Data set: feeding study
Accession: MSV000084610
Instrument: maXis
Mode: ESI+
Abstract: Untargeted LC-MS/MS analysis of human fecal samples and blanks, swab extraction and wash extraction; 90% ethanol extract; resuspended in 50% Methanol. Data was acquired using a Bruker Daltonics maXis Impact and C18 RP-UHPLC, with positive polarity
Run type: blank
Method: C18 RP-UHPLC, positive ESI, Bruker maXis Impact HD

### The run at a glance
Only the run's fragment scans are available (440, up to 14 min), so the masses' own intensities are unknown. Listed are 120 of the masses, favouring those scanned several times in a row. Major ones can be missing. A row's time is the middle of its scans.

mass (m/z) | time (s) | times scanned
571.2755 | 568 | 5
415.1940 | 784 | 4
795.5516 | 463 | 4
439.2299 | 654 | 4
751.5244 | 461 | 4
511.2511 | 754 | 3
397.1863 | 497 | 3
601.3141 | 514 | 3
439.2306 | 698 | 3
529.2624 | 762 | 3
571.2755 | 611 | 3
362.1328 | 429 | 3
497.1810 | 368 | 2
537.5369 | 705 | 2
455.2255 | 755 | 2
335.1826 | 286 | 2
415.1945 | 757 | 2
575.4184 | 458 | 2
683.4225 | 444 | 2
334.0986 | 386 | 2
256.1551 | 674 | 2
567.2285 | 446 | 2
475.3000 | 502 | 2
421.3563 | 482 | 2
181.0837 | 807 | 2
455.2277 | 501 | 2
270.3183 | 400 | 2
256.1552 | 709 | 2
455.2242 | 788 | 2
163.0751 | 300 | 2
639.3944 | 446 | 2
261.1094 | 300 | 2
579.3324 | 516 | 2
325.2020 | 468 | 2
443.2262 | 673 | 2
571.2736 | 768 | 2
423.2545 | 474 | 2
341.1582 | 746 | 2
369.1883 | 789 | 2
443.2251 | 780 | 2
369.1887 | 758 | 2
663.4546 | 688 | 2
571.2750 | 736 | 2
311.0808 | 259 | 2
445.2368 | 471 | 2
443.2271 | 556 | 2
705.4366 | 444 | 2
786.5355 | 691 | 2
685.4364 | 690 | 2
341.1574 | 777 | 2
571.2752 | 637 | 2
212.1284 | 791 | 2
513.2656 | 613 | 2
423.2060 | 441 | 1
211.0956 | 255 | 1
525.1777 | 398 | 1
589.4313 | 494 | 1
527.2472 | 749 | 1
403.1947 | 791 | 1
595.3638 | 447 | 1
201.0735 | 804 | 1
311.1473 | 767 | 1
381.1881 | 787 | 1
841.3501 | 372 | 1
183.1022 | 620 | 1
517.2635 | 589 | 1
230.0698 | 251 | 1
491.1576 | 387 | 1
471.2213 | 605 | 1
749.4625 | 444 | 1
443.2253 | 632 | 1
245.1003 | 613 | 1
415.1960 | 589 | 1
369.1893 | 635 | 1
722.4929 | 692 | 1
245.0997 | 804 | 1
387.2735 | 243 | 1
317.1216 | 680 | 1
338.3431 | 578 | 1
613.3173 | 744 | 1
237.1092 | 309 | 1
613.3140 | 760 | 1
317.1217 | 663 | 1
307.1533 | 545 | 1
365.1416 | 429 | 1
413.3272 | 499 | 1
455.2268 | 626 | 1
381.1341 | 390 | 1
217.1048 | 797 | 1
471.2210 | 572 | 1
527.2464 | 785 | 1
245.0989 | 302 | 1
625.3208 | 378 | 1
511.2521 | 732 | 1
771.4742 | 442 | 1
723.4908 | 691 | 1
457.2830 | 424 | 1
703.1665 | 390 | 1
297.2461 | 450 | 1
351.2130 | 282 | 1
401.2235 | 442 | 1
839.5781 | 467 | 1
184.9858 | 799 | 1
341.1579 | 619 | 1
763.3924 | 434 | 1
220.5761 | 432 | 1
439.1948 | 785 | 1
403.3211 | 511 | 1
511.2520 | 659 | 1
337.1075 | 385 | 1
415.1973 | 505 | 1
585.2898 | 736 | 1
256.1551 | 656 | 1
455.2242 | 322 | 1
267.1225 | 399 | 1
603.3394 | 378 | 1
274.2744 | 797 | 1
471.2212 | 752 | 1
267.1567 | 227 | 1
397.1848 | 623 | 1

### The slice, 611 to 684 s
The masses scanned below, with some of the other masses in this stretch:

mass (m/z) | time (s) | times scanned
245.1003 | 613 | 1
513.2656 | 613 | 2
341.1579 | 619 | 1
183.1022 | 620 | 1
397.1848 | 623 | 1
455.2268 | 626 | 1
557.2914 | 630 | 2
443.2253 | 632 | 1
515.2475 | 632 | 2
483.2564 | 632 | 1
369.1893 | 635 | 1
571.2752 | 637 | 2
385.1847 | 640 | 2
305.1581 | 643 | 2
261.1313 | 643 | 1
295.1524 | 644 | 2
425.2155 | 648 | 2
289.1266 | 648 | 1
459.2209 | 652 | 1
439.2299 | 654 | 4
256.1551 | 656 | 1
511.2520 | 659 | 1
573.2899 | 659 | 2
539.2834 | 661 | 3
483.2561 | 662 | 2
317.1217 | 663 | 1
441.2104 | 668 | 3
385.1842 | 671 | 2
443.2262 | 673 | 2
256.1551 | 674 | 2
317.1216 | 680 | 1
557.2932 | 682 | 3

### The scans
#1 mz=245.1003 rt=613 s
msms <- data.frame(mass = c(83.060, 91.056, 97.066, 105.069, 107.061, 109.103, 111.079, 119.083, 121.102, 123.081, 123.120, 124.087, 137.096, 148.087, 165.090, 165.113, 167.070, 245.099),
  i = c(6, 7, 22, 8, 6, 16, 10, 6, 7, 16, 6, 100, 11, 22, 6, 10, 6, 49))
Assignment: Small ions: 121.102 C9H13+. Tentative formulas, best first: C11H17O6+, score 0.28.

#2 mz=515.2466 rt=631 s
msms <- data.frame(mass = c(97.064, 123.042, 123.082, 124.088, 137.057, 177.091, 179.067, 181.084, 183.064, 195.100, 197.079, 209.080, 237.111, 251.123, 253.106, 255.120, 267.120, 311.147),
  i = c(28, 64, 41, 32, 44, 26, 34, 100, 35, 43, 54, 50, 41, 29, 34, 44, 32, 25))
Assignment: Tentative composition C21H35N6O9+. The call may need more than this one scan. Estimated probability 0.63.
Peak assignments: 97.064: C6H9O+

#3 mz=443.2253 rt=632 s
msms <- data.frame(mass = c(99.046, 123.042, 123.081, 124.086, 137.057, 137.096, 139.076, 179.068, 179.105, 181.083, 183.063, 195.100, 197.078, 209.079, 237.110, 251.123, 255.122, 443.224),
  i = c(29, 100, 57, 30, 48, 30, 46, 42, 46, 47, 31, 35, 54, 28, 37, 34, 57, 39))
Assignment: C20H36NaO9+; most likely C20H36O9 as [M+Na]+. No structure assigned. Estimated probability 0.71.
Peak assignments: 99.046: C5H7O2+; 137.096: C9H13O+; 139.076: C8H11O2+; 251.123: C12H20NaO4+; 443.224: precursor

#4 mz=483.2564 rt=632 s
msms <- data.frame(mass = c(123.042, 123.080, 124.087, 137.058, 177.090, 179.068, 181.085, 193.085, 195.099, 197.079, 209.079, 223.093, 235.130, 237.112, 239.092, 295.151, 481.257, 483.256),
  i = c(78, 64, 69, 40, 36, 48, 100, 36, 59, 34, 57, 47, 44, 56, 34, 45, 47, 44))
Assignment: Tentative formulas, best first: C23H40NaO9+, score 0.11.

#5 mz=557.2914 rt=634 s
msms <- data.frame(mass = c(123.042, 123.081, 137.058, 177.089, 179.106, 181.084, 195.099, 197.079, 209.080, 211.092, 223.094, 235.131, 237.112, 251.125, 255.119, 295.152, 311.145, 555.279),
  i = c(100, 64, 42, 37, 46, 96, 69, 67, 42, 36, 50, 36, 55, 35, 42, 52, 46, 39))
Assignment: Tentative formulas, best first: C26H46NaO11+, score 0.10.

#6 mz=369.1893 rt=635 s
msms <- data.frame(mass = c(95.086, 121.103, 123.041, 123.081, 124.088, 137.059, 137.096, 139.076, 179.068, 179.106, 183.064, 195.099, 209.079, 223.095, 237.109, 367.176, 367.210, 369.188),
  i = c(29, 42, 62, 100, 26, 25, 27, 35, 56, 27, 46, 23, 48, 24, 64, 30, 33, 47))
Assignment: Tentative composition C17H30NaO7+. This scan alone may not settle the call. Estimated probability 0.72.
Peak assignments: 95.086: C7H11+; 121.103: C9H13+; 137.096: C9H13O+; 139.076: C8H11O2+; 179.106: C11H15O2+; 223.095: C10H16NaO4+; 369.188: precursor

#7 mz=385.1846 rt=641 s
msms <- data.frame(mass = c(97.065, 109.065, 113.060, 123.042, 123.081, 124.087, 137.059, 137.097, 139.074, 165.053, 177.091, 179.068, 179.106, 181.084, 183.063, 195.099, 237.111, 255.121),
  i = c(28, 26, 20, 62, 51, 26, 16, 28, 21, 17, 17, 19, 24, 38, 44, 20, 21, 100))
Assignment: Tentative formulas, best first: C17H30NaO8+, score 0.10. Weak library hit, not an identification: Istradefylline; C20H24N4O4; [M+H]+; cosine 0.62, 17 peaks.

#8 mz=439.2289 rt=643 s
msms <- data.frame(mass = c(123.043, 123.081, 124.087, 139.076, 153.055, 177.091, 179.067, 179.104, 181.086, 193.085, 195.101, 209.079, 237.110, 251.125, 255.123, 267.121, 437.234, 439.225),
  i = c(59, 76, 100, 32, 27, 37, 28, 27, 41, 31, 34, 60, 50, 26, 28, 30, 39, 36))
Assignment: Unknown.

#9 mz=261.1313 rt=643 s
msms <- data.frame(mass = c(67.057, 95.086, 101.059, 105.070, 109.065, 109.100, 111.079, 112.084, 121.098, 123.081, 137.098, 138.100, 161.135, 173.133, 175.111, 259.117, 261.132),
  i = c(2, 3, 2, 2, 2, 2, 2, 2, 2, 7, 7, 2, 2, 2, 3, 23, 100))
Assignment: Tentative composition C12H21O6+. This scan alone may not settle the call.

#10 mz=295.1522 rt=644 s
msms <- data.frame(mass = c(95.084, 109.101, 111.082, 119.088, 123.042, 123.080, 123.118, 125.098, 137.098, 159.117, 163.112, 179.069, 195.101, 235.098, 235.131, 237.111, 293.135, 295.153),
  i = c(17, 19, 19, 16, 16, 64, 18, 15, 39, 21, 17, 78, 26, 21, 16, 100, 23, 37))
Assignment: C14H24NaO5+; most likely C14H24O5 as [M+Na]+. No structure assigned. This scan alone may not settle the call. Estimated probability 0.70.
Peak assignments: 109.101: C8H13+; 111.082: C7H11O+; 123.118: C9H15+; 137.098: C9H13O+; 159.117: C12H15+; 163.112: C11H15O+

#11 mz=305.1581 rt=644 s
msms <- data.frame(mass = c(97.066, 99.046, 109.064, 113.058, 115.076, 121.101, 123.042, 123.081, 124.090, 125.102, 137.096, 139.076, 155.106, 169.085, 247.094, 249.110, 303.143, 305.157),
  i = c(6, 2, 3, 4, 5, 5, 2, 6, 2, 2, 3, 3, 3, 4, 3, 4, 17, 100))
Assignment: Small ions: 99.046 C5H7O2+. Tentative formulas, best first: C14H25O7+, score 0.41.

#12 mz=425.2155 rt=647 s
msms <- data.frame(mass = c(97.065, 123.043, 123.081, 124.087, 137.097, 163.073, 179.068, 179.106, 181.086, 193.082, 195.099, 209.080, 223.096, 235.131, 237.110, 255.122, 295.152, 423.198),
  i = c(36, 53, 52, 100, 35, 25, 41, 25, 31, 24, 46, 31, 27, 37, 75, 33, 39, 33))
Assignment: Tentative composition C20H34NaO8+. The call may need more than this one scan. Estimated probability 0.67.
Peak assignments: 97.065: C6H9O+; 137.097: C9H13O+; 163.073: C8H12NaO2+; 179.106: C11H15O2+

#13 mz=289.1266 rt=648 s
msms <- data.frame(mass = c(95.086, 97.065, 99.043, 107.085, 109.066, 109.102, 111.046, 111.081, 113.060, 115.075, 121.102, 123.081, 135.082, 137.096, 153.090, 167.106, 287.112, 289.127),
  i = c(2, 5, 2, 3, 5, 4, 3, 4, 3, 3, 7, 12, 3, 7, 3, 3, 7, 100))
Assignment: Small ions: 121.102 C9H13+, 109.102 C8H13+, 109.066 C7H9O+, 95.086 C7H11+. Tentative formulas, best first: C17H21O2S+, score 0.22.

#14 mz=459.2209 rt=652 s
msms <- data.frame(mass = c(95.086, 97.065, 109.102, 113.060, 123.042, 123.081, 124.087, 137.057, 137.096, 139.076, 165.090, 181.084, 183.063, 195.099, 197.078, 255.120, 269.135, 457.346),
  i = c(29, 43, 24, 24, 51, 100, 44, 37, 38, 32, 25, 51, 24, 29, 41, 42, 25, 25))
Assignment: Small ions: 109.102 C8H13+, 95.086 C7H11+. Tentative formulas, best first: C20H36NaO10+, score 0.12.

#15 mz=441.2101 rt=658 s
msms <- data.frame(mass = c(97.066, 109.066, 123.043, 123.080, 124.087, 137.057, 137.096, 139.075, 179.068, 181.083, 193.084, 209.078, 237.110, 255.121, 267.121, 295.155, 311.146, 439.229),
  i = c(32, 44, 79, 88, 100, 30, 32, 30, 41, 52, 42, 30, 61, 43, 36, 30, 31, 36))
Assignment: Small ions: 97.066 C6H9O+.

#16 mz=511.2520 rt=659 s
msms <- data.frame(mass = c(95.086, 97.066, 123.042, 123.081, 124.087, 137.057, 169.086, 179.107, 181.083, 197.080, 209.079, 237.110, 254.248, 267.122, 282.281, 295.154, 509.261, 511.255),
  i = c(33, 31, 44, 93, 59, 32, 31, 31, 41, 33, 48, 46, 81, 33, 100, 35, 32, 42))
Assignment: Small ions: 95.086 C7H11+.

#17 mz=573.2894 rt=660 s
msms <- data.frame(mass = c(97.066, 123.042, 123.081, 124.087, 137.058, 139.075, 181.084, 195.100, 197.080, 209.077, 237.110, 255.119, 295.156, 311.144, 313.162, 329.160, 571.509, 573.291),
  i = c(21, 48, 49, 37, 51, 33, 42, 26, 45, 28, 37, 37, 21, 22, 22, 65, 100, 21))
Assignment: Small ions: 97.066 C6H9O+.

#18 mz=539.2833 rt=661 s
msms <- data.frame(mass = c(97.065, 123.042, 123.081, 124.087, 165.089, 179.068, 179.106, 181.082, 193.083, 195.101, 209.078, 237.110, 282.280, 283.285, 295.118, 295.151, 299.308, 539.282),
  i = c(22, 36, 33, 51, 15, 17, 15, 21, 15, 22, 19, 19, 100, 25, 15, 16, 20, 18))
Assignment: Unassigned.

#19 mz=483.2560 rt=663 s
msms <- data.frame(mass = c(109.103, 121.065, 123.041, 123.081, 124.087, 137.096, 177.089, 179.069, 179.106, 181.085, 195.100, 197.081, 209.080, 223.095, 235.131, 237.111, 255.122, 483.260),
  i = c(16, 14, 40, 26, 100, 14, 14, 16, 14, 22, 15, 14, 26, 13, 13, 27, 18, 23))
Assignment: Small ions: 109.103 C8H13+.

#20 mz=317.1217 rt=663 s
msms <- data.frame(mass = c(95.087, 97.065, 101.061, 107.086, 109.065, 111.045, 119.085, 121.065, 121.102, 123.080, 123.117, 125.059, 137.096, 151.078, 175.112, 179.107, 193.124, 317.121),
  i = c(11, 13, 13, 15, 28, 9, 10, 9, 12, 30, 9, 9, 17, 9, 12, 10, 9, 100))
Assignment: Tentative composition C14H21O8+. The call may need more than this one scan. Estimated probability 0.67.
Peak assignments: 95.087: C7H11+; 97.065: C6H9O+; 101.061: C5H9O2+; 107.086: C8H11+; 109.065: C7H9O+; 111.045: C6H7O2+; 119.085: C9H11+; 121.102: C9H13+; 123.117: C9H15+; 125.059: C7H9O2+; 137.096: C9H13O+; 175.112: C12H15O+; 179.107: C11H15O2+; 193.124: C12H17O2+; 317.121: precursor

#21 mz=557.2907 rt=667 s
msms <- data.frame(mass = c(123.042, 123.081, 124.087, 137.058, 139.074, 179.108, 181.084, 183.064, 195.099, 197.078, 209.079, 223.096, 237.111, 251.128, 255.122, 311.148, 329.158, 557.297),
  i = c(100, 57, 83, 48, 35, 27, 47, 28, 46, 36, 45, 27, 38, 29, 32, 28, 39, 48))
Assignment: Tentative formulas, best first: C26H46NaO11+, score 0.10.

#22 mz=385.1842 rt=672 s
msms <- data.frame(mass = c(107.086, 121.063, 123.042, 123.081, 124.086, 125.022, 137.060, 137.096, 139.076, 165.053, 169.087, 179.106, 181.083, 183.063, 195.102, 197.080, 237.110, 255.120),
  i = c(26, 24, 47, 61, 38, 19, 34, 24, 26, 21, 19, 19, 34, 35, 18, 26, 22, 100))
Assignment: Small ions: 107.086 C8H11+. Tentative formulas, best first: C17H30NaO8+, score 0.14. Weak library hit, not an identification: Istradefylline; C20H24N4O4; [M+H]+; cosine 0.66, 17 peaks.

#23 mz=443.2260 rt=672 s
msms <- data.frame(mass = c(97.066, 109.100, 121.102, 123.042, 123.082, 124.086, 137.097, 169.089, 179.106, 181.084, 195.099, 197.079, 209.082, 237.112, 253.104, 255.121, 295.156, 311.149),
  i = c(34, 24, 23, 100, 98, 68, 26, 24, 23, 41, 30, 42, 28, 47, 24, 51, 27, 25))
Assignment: Small ions: 121.102 C9H13+, 97.066 C6H9O+.

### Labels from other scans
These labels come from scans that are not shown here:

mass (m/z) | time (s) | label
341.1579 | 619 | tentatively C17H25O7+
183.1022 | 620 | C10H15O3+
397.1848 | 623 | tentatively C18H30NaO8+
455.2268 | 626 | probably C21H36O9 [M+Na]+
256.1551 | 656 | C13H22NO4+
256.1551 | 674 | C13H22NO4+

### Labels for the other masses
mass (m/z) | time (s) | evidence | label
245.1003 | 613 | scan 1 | no label
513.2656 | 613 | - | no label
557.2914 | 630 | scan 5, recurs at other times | no label (perhaps background, or a peak's tail)
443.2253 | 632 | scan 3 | probably C20H36O9 [M+Na]+
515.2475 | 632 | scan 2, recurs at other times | tentatively C21H35N6O9+ (perhaps background, or a peak's tail)
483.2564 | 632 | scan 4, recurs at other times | no label (perhaps background, or a peak's tail)
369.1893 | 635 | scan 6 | tentatively C17H30NaO7+
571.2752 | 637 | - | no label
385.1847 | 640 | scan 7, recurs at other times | no label (perhaps background, or a peak's tail)
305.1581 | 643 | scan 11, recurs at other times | no label (perhaps background, or a peak's tail)
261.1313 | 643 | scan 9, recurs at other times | tentatively C12H21O6+ (perhaps background, or a peak's tail)
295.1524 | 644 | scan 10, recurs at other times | probably C14H24O5 [M+Na]+ (perhaps background, or a peak's tail)
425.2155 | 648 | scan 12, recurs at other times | tentatively C20H34NaO8+ (perhaps background, or a peak's tail)
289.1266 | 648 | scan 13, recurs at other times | no label (perhaps background, or a peak's tail)
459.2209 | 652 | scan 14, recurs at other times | no label (perhaps background, or a peak's tail)
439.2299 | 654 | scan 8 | no label
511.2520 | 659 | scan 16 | no label
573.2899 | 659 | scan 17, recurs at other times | no label (perhaps background, or a peak's tail)
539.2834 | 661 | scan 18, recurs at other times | no label (perhaps background, or a peak's tail)
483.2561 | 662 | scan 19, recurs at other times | no label (perhaps background, or a peak's tail)
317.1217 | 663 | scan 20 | tentatively C14H21O8+
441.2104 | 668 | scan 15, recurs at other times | no label (perhaps background, or a peak's tail)
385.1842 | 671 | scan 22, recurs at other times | no label (perhaps background, or a peak's tail)
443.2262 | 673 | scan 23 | no label
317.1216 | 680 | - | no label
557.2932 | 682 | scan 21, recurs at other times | no label (perhaps background, or a peak's tail)